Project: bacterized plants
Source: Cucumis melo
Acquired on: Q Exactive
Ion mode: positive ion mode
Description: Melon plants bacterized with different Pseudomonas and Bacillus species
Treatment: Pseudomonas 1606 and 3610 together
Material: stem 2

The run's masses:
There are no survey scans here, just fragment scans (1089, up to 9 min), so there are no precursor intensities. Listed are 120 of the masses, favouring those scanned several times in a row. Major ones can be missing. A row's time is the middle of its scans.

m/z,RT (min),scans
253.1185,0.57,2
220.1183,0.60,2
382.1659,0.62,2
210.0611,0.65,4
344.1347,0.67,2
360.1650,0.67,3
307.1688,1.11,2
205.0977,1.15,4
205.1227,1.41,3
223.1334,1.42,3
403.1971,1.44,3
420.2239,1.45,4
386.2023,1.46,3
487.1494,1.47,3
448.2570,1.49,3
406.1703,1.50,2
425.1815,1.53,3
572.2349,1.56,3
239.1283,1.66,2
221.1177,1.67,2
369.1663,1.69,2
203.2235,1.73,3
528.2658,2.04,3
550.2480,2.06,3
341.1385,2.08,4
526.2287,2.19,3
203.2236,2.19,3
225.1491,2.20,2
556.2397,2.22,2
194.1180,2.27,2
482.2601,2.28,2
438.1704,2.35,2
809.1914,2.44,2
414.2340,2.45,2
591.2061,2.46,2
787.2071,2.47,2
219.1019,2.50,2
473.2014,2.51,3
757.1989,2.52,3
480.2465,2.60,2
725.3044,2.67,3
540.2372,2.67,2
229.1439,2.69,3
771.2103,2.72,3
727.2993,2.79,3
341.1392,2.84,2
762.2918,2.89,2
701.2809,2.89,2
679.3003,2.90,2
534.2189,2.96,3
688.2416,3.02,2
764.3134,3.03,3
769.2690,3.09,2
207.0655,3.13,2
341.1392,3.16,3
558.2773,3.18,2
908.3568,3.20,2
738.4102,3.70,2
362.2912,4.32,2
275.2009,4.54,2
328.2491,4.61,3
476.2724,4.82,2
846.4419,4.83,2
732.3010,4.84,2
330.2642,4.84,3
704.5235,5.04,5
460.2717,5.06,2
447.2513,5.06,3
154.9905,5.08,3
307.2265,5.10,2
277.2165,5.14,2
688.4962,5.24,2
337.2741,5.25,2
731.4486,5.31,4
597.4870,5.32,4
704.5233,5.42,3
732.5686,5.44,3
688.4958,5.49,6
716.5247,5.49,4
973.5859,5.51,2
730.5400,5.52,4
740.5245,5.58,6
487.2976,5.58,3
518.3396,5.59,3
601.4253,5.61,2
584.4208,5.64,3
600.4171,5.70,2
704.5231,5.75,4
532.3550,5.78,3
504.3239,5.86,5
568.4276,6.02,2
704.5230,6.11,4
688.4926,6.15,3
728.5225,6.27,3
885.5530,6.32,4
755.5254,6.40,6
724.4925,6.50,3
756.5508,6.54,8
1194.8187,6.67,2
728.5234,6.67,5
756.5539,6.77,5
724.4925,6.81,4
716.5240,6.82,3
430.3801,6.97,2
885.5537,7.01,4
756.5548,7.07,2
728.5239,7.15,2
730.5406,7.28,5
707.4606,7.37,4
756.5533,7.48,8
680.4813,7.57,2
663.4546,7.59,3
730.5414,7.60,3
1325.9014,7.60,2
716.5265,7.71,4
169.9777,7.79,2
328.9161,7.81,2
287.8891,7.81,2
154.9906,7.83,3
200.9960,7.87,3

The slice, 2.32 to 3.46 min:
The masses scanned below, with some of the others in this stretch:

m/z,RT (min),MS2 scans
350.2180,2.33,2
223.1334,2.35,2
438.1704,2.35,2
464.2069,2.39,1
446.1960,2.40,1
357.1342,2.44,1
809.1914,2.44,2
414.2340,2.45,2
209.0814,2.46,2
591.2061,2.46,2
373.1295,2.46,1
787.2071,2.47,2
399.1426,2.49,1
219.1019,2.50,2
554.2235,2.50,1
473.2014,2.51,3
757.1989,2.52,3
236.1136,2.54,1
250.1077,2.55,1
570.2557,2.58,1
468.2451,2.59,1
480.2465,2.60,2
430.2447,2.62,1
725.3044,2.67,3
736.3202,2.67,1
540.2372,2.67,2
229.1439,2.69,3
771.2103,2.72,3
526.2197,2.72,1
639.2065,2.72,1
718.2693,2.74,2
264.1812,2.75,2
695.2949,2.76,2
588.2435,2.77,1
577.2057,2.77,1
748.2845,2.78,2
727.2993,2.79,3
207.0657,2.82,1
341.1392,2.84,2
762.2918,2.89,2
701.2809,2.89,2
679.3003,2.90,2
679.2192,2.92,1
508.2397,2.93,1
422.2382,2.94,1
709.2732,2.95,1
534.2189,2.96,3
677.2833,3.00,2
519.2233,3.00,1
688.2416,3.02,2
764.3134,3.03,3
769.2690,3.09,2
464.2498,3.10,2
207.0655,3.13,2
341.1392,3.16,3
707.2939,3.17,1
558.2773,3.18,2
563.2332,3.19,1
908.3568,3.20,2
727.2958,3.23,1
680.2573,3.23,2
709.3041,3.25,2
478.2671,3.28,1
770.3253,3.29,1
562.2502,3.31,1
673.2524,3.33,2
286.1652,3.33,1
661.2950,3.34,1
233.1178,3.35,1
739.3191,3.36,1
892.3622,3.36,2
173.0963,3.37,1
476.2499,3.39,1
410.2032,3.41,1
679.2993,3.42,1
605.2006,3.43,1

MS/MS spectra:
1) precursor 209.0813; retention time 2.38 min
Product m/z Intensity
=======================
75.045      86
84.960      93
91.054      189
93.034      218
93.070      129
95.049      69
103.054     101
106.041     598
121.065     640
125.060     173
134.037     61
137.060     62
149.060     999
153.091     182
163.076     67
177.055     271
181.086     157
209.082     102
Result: The ion is C11H13O4+. Estimated probability 1.00.
Assigned peaks: 75.045 = C3H7O2+; 91.054 = C7H7+; 93.034 = C6H5O+; 93.070 = C7H9+; 95.049 = C6H7O+; 103.054 = C8H7+; 106.041 = C7H6O+•; 121.065 = C8H9O+; 125.060 = C7H9O2+; 137.060 = C8H9O2+; 149.060 = C9H9O2+; 153.091 = C9H13O2+; 163.076 = C10H11O2+; 177.055 = C10H9O3+; 181.086 = C10H13O3+; 209.082 = precursor

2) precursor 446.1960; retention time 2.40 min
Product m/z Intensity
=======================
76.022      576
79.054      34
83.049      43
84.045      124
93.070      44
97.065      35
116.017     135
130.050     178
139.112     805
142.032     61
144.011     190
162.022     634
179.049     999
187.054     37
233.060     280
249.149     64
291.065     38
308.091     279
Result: Level 3: related to the [M+H]+ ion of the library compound, CC(C)=CCCC(C)=CCNC(CCC(=O)NC(CS)C(=O)NCC(=O)O)C(=O)O, with +O -CH2 (+1.9793 Da). Ion C19H32N3O7S+, neutral C19H31N3O7S. The formula is firmer than the structure.
Assigned peaks: 76.022 = C2H6NS+; 79.054 = C6H7+; 83.049 = C5H7O+; 84.045 = C4H6NO+; 97.065 = C6H9O+; 116.017 = C4H6NOS+; 130.050 = C5H8NO3+; 139.112 = C9H15O+; 142.032 = C6H8NOS+; 144.011 = C5H6NO2S+; 162.022 = C5H8NO3S+; 291.065 = C10H15N2O6S+; 308.091 = C10H18N3O6S+

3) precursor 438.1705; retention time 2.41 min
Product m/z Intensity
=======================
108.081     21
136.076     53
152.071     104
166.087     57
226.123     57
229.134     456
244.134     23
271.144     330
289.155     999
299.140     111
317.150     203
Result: Small ions: 166.087 C9H12NO2+, 152.071 C8H10NO2+, 136.076 C8H10NO+. Candidate ion formulas, none certain: C20H28N3O6S+ 0.46. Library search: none.

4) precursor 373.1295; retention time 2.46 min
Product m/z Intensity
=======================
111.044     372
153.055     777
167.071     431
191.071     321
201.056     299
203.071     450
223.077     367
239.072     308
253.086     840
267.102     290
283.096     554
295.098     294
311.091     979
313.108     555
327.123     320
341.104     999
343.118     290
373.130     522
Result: The ion is C20H21O7+. Estimated probability 0.99.
Assigned peaks: 111.044 = C6H7O2+; 153.055 = C8H9O3+; 167.071 = C9H11O3+; 191.071 = C11H11O3+; 201.056 = C12H9O3+; 203.071 = C12H11O3+; 253.086 = C16H13O3+; 267.102 = C17H15O3+; 283.096 = C17H15O4+; 311.091 = C18H15O5+; 313.108 = C18H17O5+; 327.123 = C19H19O5+; 343.118 = C19H19O6+; 373.130 = precursor

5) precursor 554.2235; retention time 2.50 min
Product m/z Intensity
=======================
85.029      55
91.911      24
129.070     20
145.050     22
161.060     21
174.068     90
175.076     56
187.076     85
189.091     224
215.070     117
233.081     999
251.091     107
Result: Level 3: related to the [M+NH4]+ ion of Isolariciresinol 9'-O-glucoside, COc1cc(C2c3cc(O)c(OC)cc3CC(CO)C2COC2OC(CO)C(O)C(O)C2O)ccc1O, with +O -H2 (+13.9793 Da). So [M+NH4]+ of C26H32O12. The link is tentative.
Assigned peaks: 129.070 = C10H9+; 175.076 = C11H11O2+; 187.076 = C12H11O2+; 189.091 = C12H13O2+; 215.070 = C13H11O3+; 233.081 = C13H13O4+; 251.091 = C13H15O5+

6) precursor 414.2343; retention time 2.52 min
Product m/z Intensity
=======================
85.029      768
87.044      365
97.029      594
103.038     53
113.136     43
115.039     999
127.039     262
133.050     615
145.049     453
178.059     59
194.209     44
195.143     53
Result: Tentatively hexyl 6-O-pentopyranosylhexopyranoside, CCCCCCOC1OC(COC2OCC(O)C(O)C2O)C(O)C(O)C1O or a related isomer (C17H32O10, [M+NH4]+). Estimated probability 0.53. Likely class: Fatty Acyls.
Assigned peaks: 85.029 = C4H5O2+; 87.044 = C4H7O2+; 97.029 = C5H5O2+; 103.038 = C4H7O3+; 115.039 = C5H7O3+; 127.039 = C6H7O3+; 133.050 = C5H9O4+; 145.049 = C6H9O4+
Ranked candidates for C17H32O10 [M+NH4]+: hexyl 6-O-pentopyranosylhexopyranoside, CCCCCCOC1OC(COC2OCC(O)C(O)C2O)C(O)C(O)C1O: 42%; 1-Hexanol arabinosylglucoside, CCCCCCOC1OC(COC2OC(CO)C(O)C2O)C(O)C(O)C1O: 9%; something else: 49%

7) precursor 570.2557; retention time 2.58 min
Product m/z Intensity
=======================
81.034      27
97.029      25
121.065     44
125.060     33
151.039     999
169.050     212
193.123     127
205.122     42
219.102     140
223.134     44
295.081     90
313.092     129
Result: Likely formula C27H36O12 ([M+NH4]+, ion C27H40NO12+). Estimated probability 0.96. Likely class: Tannins.
Assigned peaks: 121.065 = C8H9O+; 151.039 = C8H7O3+; 169.050 = C8H9O4+; 193.123 = C12H17O2+; 205.122 = C13H17O2+; 219.102 = C13H15O3+; 223.134 = C13H19O3+; 295.081 = C14H15O7+; 313.092 = C14H17O8+
Ranked candidates for C27H36O12 [M+NH4]+: COc1cc(C(=O)OCC2OC(OC(C)C=CC3(O)C4(C)COC3(C)CC(=O)C4)C(O)C(O)C2O)ccc1O (in silico): 20%; something else: 80%

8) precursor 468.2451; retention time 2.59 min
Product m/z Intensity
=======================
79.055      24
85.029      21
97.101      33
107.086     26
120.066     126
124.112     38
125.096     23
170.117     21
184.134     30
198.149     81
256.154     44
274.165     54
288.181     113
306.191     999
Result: The ion is C20H38NO11+. Estimated probability 0.99. Likely class: Fatty Acyls.
Assigned peaks: 120.066 = C4H10NO3+; 198.149 = C11H20NO2+; 256.154 = C13H22NO4+; 274.165 = C13H24NO5+; 288.181 = C14H26NO5+; 306.191 = C14H28NO6+

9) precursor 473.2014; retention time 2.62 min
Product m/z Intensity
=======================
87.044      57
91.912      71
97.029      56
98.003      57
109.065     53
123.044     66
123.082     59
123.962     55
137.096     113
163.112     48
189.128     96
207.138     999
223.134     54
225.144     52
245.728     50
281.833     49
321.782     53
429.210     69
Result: Likely formula C22H32O11 ([M+H]+, ion C22H33O11+). A better scan would help confirm this. Estimated probability 0.81.
Assigned peaks: 87.044 = C4H7O2+; 97.029 = C5H5O2+; 109.065 = C7H9O+; 123.044 = C7H7O2+; 123.082 = C8H11O+; 137.096 = C9H13O+; 163.112 = C11H15O+; 189.128 = C13H17O+; 207.138 = C13H19O2+; 223.134 = C13H19O3+

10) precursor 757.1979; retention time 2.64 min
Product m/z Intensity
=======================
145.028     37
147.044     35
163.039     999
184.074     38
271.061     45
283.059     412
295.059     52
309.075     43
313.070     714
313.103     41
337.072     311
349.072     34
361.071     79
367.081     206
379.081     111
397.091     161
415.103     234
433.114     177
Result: Tentatively O=C(C=Cc1ccc(O)c(O)c1)OCC1OC(OC2C(c3c(O)cc4oc(-c5ccc(O)cc5)cc(=O)c4c3O)OC(CO)C(O)C2O)C(O)C(O)C1O or a related isomer (C36H36O18, [M+H]+). Estimated probability 0.53. Likely class: Flavonoids.
Assigned peaks: 163.039 = C9H7O3+; 271.061 = C15H11O5+; 309.075 = C18H13O5+; 313.070 = C17H13O6+; 337.072 = C19H13O6+; 361.071 = C21H13O6+; 367.081 = C20H15O7+; 379.081 = C21H15O7+; 397.091 = C21H17O8+; 415.103 = C21H19O9+; 433.114 = C21H21O10+
Ranked candidates for C36H36O18 [M+H]+: O=C(C=Cc1ccc(O)c(O)c1)OCC1OC(OC2C(c3c(O)cc4oc(-c5ccc(O)cc5)cc(=O)c4c3O)OC(CO)C(O)C2O)C(O)C(O)C1O: 23%; Isovitexin 7-O-(6'''-caffeoyl)-glucopyranoside, O=C(C=Cc1ccc(O)c(O)c1)OCC1OC(Oc2cc3oc(-c4ccc(O)cc4)cc(=O)c3c(O)c2C2OC(CO)C(O)C(O)C2O)C(O)C(O)C1O: 8%; something else: 69%

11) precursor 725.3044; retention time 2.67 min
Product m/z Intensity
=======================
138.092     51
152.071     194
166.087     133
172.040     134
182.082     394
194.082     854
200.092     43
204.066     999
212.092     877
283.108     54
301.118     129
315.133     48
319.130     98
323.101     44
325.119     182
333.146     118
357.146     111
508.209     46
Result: Small ions: 166.087 C9H12NO2+, 152.071 C8H10NO2+, 138.092 C8H12NO+. Formula: undetermined. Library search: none.

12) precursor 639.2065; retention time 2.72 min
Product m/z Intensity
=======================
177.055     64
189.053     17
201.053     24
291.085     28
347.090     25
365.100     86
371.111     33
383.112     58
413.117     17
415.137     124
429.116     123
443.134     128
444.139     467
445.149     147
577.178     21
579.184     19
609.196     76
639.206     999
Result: Likely formula C31H36O13 ([M+Na]+, ion C31H36NaO13+). Estimated probability 0.98.
Assigned peaks: 177.055 = C10H9O3+; 201.053 = C10H10NaO3+; 291.085 = C13H16NaO6+; 347.090 = C19H16NaO5+; 365.100 = C19H18NaO6+; 371.111 = C18H20NaO7+; 415.137 = C20H24NaO8+; 429.116 = C20H22NaO9+; 443.134 = C23H23O9+; 444.139 = C21H25NaO9+•; 445.149 = C23H25O9+; 579.184 = C29H32NaO11+; 609.196 = C30H34NaO12+; 639.206 = precursor

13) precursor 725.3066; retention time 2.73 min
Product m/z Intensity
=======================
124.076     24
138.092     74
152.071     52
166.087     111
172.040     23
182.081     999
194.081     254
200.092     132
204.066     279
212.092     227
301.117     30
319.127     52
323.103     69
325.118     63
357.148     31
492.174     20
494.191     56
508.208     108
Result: Small ions: 166.087 C9H12NO2+, 152.071 C8H10NO2+, 138.092 C8H12NO+. Formula: undetermined. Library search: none.

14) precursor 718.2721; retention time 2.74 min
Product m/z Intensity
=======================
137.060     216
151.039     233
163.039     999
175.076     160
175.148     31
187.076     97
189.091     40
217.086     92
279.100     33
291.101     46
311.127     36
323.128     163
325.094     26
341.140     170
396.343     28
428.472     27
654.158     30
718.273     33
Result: Likely formula C35H40O15 ([M+NH4]+, ion C35H44NO15+). Estimated probability 0.97. Likely class: Lignan glycosides.
Assigned peaks: 137.060 = C8H9O2+; 151.039 = C8H7O3+; 163.039 = C9H7O3+; 175.076 = C11H11O2+; 187.076 = C12H11O2+; 189.091 = C12H13O2+; 217.086 = C13H13O3+; 291.101 = C19H15O3+; 323.128 = C20H19O4+; 341.140 = C20H21O5+; 718.273 = precursor
Ranked candidates for C35H40O15 [M+NH4]+: COc1cc(C2OCC(C(O)c3ccc(OC4OC(COC(=O)C=Cc5ccc(O)c(O)c5)C(O)C(O)C4O)c(OC)c3)C2CO)ccc1O (in silico): 6%; COc1cc(C(O)C2COC(c3ccc(O)c(OC)c3)C2COC2OC(COC(=O)C=Cc3ccc(O)c(O)c3)C(O)C(O)C2O)ccc1O (in silico): 5%; COc1cc(C(O)C2COC(c3ccc(OC4OC(COC(=O)C=Cc5ccc(O)c(O)c5)C(O)C(O)C4O)c(OC)c3)C2CO)ccc1O (in silico): 3%; something else: 86%

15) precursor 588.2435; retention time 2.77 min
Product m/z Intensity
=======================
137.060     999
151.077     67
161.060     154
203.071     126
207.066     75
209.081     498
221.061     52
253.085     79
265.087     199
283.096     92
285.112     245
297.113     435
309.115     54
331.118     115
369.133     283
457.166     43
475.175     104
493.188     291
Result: Likely formula C30H34O11 ([M+NH4]+, ion C30H38NO11+). Estimated probability 0.98.
Assigned peaks: 137.060 = C8H9O2+; 161.060 = C10H9O2+; 203.071 = C12H11O3+; 207.066 = C11H11O4+; 209.081 = C11H13O4+; 253.085 = C16H13O3+; 265.087 = C17H13O3+; 283.096 = C17H15O4+; 285.112 = C17H17O4+; 297.113 = C18H17O4+; 331.118 = C18H19O6+; 369.133 = C21H21O6+; 457.166 = C28H25O6+; 475.175 = C28H27O7+; 493.188 = C28H29O8+

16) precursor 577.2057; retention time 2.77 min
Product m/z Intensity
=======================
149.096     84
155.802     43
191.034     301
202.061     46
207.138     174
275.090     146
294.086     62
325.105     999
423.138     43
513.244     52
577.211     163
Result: Likely formula C30H34O10 ([M+Na]+, ion C30H34NaO10+). Estimated probability 0.91.
Assigned peaks: 149.096 = C10H13O+; 191.034 = C10H7O4+; 207.138 = C13H19O2+; 275.090 = C13H16NaO5+; 325.105 = C17H18NaO5+; 577.211 = precursor
Ranked candidates for C30H34O10 [M+Na]+: COC1=CC2(C=CC1=O)C(CO)C(c1ccc(O)c(OC)c1)OC2C(CO)Oc1ccc(C=CCO)cc1OC: 11%; something else: 89%

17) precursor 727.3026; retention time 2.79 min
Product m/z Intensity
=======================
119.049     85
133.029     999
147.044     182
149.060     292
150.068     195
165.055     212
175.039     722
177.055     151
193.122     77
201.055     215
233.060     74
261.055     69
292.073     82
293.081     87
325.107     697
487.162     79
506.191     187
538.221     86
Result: Candidate ion formulas, none certain: C44H43N2O8+ 0.10. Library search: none.

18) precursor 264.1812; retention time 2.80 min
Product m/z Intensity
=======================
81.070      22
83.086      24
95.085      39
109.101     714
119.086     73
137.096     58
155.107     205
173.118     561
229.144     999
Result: Tentatively the lipid MG 9:1;O (C12H22O5, [M+NH4]+). Estimated probability 0.57.
Assigned peaks: 109.101 = C8H13+; 119.086 = C9H11+; 137.096 = C9H13O+; 155.107 = C9H15O2+; 173.118 = C9H17O3+; 229.144 = C12H21O4+

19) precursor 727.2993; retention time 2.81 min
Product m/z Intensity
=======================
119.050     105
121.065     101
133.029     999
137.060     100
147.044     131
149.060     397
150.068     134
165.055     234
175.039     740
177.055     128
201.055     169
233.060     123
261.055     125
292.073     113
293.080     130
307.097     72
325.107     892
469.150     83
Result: Small ions: 137.060 C8H9O2+, 121.065 C8H9O+. Candidate ion formulas, none certain: C38H47O14+ 0.12. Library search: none.

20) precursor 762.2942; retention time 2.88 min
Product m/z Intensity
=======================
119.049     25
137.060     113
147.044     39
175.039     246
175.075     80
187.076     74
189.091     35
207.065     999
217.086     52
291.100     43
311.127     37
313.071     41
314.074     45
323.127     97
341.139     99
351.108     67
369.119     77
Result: Likely formula C37H44O16 ([M+NH4]+, ion C37H48NO16+). Estimated probability 0.98.
Assigned peaks: 137.060 = C8H9O2+; 175.039 = C10H7O3+; 175.075 = C11H11O2+; 187.076 = C12H11O2+; 207.065 = C11H11O4+; 217.086 = C13H13O3+; 313.071 = C17H13O6+; 341.139 = C20H21O5+; 351.108 = C17H19O8+; 369.119 = C17H21O9+
Ranked candidates for C37H44O16 [M+NH4]+: COc1cc(C(O)C2COC(c3ccc(O)c(OC)c3)C2COC2OC(COC(=O)C=Cc3cc(OC)c(O)c(OC)c3)C(O)C(O)C2O)ccc1O (in silico): 9%; COc1cc(C2OCC(O)(Cc3ccc(OC4OC(COC(=O)C=Cc5cc(OC)c(O)c(OC)c5)C(O)C(O)C4O)c(OC)c3)C2CO)ccc1O (in silico): 4%; COc1cc(C2OCC(C(O)c3ccc(OC4OC(COC(=O)C=Cc5cc(OC)c(O)c(OC)c5)C(O)C(O)C4O)c(OC)c3)C2CO)ccc1O (in silico): 3%; something else: 84%

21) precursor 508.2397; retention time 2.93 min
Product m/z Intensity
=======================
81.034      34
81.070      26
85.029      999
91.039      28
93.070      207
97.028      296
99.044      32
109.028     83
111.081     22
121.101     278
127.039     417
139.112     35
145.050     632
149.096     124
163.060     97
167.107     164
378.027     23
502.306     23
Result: Likely formula C22H34O12 ([M+NH4]+, ion C22H38NO12+). Estimated probability 0.99.
Assigned peaks: 85.029 = C4H5O2+; 93.070 = C7H9+; 97.028 = C5H5O2+; 109.028 = C6H5O2+; 121.101 = C9H13+; 127.039 = C6H7O3+; 145.050 = C6H9O4+; 149.096 = C10H13O+; 163.060 = C6H11O5+; 167.107 = C10H15O2+
Ranked candidates for C22H34O12 [M+NH4]+: jasminoside R, CC1=C(C(=O)OC2OC(COC3OC(CO)C(O)C(O)C3O)C(O)C(O)C2O)C(C)(C)CC=C1: 21%; CCC=CCC=CC=CC(=O)OC1OC(CO)C(O)C(O)C1OC1OC(CO)C(O)C(O)C1O: 6%; something else: 73%

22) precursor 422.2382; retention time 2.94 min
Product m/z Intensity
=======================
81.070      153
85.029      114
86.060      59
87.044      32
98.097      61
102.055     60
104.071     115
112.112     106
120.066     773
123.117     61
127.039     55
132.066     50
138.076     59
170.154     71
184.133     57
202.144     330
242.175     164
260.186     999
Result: The ion is C19H36NO9+. Estimated probability 0.94.
Assigned peaks: 81.070 = C6H9+; 85.029 = C4H5O2+; 86.060 = C4H8NO+; 98.097 = C6H12N+; 102.055 = C4H8NO2+; 104.071 = C4H10NO2+; 112.112 = C7H14N+; 120.066 = C4H10NO3+; 123.117 = C9H15+; 127.039 = C6H7O3+; 132.066 = C5H10NO3+; 138.076 = C4H12NO4+; 170.154 = C10H20NO+; 184.133 = C10H18NO2+; 202.144 = C10H20NO3+; 242.175 = C13H24NO3+; 260.186 = C13H26NO4+

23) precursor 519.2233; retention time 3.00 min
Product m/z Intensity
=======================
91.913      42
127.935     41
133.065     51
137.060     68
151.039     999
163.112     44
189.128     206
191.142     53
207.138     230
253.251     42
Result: The ion is C27H35O10+. Estimated probability 0.97. Likely class: Tannins.
Assigned peaks: 133.065 = C9H9O+; 137.060 = C8H9O2+; 151.039 = C8H7O3+; 163.112 = C11H15O+; 189.128 = C13H17O+; 207.138 = C13H19O2+

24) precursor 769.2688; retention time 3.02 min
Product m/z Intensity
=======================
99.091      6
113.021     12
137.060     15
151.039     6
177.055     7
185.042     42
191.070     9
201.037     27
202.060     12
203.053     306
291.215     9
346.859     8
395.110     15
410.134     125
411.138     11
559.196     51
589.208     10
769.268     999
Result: Likely formula C37H46O16 ([M+Na]+, ion C37H46NaO16+). Estimated probability 0.93. Likely class: Lignan glycosides.
Assigned peaks: 137.060 = C8H9O2+; 185.042 = C6H10NaO5+; 201.037 = C6H10NaO6+; 203.053 = C6H12NaO6+; 395.110 = C20H20NaO7+; 410.134 = C21H23NaO7+•; 559.196 = C30H32NaO9+; 769.268 = precursor

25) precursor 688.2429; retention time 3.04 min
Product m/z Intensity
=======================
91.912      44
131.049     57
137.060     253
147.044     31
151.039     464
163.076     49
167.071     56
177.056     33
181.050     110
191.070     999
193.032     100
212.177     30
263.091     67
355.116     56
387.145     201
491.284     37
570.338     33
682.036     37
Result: Tentative composition C34H42NO12S+. Estimated probability 0.53.
Assigned peaks: 131.049 = C9H7O+; 137.060 = C8H9O2+; 151.039 = C8H7O3+; 163.076 = C10H11O2+; 167.071 = C9H11O3+; 181.050 = C9H9O4+; 191.070 = C11H11O3+; 193.032 = C10H9O2S+; 263.091 = C14H15O5+; 355.116 = C24H19OS+; 387.145 = C21H23O7+

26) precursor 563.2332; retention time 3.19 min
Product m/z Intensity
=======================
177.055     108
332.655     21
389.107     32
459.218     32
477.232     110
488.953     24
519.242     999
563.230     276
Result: Likely formula C23H40O14 ([M+Na]+, ion C23H40NaO14+). Another ion of the same compound would help confirm this. Estimated probability 0.77.
Assigned peaks: 177.055 = C10H9O3+; 477.232 = C20H38NaO11+; 519.242 = C22H40NaO12+; 563.230 = precursor

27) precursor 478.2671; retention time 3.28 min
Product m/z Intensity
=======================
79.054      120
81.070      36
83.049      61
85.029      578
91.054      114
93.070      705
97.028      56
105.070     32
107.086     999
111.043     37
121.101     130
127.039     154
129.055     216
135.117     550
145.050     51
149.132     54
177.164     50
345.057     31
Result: Best formula C22H36O10 as [M+NH4]+; not identified further.
Assigned peaks: 79.054 = C6H7+; 83.049 = C5H7O+; 85.029 = C4H5O2+; 91.054 = C7H7+; 93.070 = C7H9+; 97.028 = C5H5O2+; 107.086 = C8H11+; 121.101 = C9H13+; 127.039 = C6H7O3+; 129.055 = C6H9O3+; 135.117 = C10H15+; 145.050 = C6H9O4+; 149.132 = C11H17+; 177.164 = C13H21+

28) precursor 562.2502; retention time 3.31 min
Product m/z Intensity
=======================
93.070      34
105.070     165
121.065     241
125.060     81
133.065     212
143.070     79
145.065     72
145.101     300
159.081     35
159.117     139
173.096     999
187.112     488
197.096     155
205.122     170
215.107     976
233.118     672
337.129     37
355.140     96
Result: Likely formula C25H36O13 ([M+NH4]+, ion C25H40NO13+). Estimated probability 0.87.
Assigned peaks: 105.070 = C8H9+; 121.065 = C8H9O+; 125.060 = C7H9O2+; 133.065 = C9H9O+; 143.070 = C7H11O3+; 145.065 = C10H9O+; 145.101 = C11H13+; 159.117 = C12H15+; 173.096 = C12H13O+; 187.112 = C13H15O+; 197.096 = C14H13O+; 205.122 = C13H17O2+; 215.107 = C14H15O2+; 233.118 = C14H17O3+; 355.140 = C17H23O8+

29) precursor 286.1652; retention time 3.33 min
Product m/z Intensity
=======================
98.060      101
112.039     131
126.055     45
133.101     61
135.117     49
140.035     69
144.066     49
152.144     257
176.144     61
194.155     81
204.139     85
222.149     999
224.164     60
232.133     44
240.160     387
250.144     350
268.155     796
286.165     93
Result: Likely formula C14H23NO5 ([M+H]+, ion C14H24NO5+). Estimated probability 0.82.
Assigned peaks: 98.060 = C5H8NO+; 112.039 = C5H6NO2+; 126.055 = C6H8NO2+; 133.101 = C10H13+; 135.117 = C10H15+; 140.035 = C6H6NO3+; 144.066 = C6H10NO3+; 152.144 = C10H18N+; 176.144 = C12H18N+; 194.155 = C12H20NO+; 204.139 = C13H18NO+; 222.149 = C13H20NO2+; 224.164 = C13H22NO2+; 232.133 = C14H18NO2+; 240.160 = C13H22NO3+; 250.144 = C14H20NO3+; 268.155 = C14H22NO4+; 286.165 = precursor

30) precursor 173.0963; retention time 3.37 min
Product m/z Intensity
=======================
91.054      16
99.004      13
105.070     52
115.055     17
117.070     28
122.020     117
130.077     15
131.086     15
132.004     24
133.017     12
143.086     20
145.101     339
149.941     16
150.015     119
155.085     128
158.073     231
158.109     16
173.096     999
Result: The ion is C12H13O+. Estimated probability 0.99.
Assigned peaks: 91.054 = C7H7+; 105.070 = C8H9+; 115.055 = C9H7+; 117.070 = C9H9+; 131.086 = C10H11+; 143.086 = C11H11+; 145.101 = C11H13+; 155.085 = C12H11+; 158.073 = C11H10O+•; 173.096 = precursor

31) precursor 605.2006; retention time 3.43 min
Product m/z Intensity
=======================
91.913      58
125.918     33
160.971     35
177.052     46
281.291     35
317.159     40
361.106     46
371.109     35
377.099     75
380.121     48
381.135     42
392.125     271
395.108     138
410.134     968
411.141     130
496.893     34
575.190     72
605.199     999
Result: Likely formula C31H34O11 ([M+Na]+, ion C31H34NaO11+). Estimated probability 0.97. Likely class: 2-arylbenzofuran flavonoids.
Assigned peaks: 177.052 = C8H10NaO3+; 317.159 = C15H25O7+; 361.106 = C20H18NaO5+; 381.135 = C22H21O6+; 392.125 = C21H21NaO6+•; 410.134 = C21H23NaO7+•; 411.141 = C21H24NaO7+; 575.190 = C30H32NaO10+; 605.199 = precursor
Ranked candidates for C31H34O11 [M+Na]+: COc1cc(C(=O)C(CO)Oc2c(OC)cc(C3Oc4c(OC)cc(C=CCO)cc4C3CO)cc2OC)ccc1O (in silico): 18%; something else: 82%

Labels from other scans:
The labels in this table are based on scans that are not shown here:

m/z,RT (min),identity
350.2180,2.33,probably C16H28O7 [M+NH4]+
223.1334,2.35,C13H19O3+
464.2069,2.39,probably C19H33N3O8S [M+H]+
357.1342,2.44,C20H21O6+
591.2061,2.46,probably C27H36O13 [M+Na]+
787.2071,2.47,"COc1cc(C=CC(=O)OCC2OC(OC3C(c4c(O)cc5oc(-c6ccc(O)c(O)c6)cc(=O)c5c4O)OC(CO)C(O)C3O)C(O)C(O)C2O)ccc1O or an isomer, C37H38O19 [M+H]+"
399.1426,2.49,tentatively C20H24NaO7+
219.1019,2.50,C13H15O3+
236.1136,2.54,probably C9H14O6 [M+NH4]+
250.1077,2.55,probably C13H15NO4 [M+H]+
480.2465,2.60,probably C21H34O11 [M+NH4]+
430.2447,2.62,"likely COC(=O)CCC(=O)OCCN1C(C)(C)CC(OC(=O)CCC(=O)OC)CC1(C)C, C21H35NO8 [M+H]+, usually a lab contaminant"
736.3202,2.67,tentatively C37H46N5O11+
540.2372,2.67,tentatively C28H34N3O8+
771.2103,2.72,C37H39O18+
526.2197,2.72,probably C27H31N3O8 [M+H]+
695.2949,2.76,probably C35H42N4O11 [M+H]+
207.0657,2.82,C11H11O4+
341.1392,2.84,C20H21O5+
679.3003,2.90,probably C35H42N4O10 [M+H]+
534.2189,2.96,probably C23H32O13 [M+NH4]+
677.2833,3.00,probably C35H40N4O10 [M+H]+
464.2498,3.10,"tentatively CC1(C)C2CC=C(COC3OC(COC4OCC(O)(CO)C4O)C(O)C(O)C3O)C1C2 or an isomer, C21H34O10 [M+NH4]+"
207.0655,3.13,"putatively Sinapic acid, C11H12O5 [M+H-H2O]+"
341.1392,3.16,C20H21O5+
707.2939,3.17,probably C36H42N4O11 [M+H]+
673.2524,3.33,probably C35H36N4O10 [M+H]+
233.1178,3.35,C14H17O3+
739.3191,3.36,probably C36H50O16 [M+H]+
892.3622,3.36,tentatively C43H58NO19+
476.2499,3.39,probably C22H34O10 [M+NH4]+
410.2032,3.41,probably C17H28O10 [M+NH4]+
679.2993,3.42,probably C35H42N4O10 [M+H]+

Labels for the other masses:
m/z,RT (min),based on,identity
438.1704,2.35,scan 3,unlabelled
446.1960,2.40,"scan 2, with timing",probably [M+H-H2O]+ of the molecule that gives 464.2069 (C19H33N3O8S)
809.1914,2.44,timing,probably [M+Na]+ of the molecule that gives 787.2071 (C37H38O19)
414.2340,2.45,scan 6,"tentatively hexyl 6-O-pentopyranosylhexopyranoside or an isomer, C17H32O10 [M+NH4]+"
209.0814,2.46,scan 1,C11H13O4+
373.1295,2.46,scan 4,C20H21O7+
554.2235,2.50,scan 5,probably C26H32O12 [M+NH4]+
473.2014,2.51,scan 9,probably C22H32O11 [M+H]+
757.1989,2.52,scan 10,"tentatively O=C(C=Cc1ccc(O)c(O)c1)OCC1OC(OC2C(c3c(O)cc4oc(-c5ccc(O)cc5)cc(=O)c4c3O)OC(CO)C(O)C2O)C(O)C(O)C1O or an isomer, C36H36O18 [M+H]+"
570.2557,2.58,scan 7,probably C27H36O12 [M+NH4]+
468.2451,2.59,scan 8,C20H38NO11+
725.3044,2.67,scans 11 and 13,unlabelled
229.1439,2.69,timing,probably [M+H-H2O]+ of the molecule that gives 264.1812 (tentatively MG 9:1;O)
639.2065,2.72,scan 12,probably C31H36O13 [M+Na]+
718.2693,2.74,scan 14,probably C35H40O15 [M+NH4]+
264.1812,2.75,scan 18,"tentatively MG 9:1;O, C12H22O5 [M+NH4]+"
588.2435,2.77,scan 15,probably C30H34O11 [M+NH4]+
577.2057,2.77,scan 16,probably C30H34O10 [M+Na]+
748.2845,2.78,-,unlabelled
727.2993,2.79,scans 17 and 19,unlabelled
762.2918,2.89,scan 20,probably C37H44O16 [M+NH4]+
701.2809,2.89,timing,probably [M+Na]+ of the molecule that gives 679.3003 (C35H42N4O10)
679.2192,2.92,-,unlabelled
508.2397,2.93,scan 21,probably C22H34O12 [M+NH4]+
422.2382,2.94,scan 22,C19H36NO9+
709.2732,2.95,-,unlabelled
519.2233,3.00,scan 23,C27H35O10+
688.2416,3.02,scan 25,tentatively C34H42NO12S+
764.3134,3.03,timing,probably [M+NH4]+ of the molecule that gives 769.2690 (C37H46O16)
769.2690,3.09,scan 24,probably C37H46O16 [M+Na]+
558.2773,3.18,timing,probably [M+NH4]+ of the molecule that gives 563.2332 (C23H40O14)
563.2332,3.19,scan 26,probably C23H40O14 [M+Na]+
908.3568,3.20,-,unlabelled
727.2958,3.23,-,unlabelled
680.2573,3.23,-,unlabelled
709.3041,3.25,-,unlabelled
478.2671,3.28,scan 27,probably C22H36O10 [M+NH4]+
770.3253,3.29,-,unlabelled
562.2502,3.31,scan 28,probably C25H36O13 [M+NH4]+
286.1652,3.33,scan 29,probably C14H23NO5 [M+H]+
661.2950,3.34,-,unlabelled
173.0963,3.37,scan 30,C12H13O+
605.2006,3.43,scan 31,probably C31H34O11 [M+Na]+

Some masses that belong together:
- At 2.39 min, 2 masses probably come from one molecule, C19H33N3O8S: 464.2069 [M+H]+ and 446.1960 [M+H-H2O]+.
- At 2.47 min, 2 masses probably come from one molecule, COc1cc(C=CC(=O)OCC2OC(OC3C(c4c(O)cc5oc(-c6ccc(O)c(O)c6)cc(=O)c5c4O)OC(CO)C(O)C3O)C(O)C(O)C2O)ccc1O or an isomer (C37H38O19): 787.2071 [M+H]+ and 809.1914 [M+Na]+.
- At 2.75 min, 2 masses probably come from one molecule, tentatively MG 9:1;O (C12H22O5): 264.1812 [M+NH4]+ and 229.1439 [M+H-H2O]+.
- At 2.90 min, 2 masses probably come from one molecule, C35H42N4O10: 679.3003 [M+H]+ and 701.2809 [M+Na]+.
- At 3.09 min, 2 masses probably come from one molecule, C37H46O16: 769.2690 [M+Na]+ and 764.3134 [M+NH4]+.
- At 3.19 min, 2 masses probably come from one molecule, C23H40O14: 563.2332 [M+Na]+ and 558.2773 [M+NH4]+.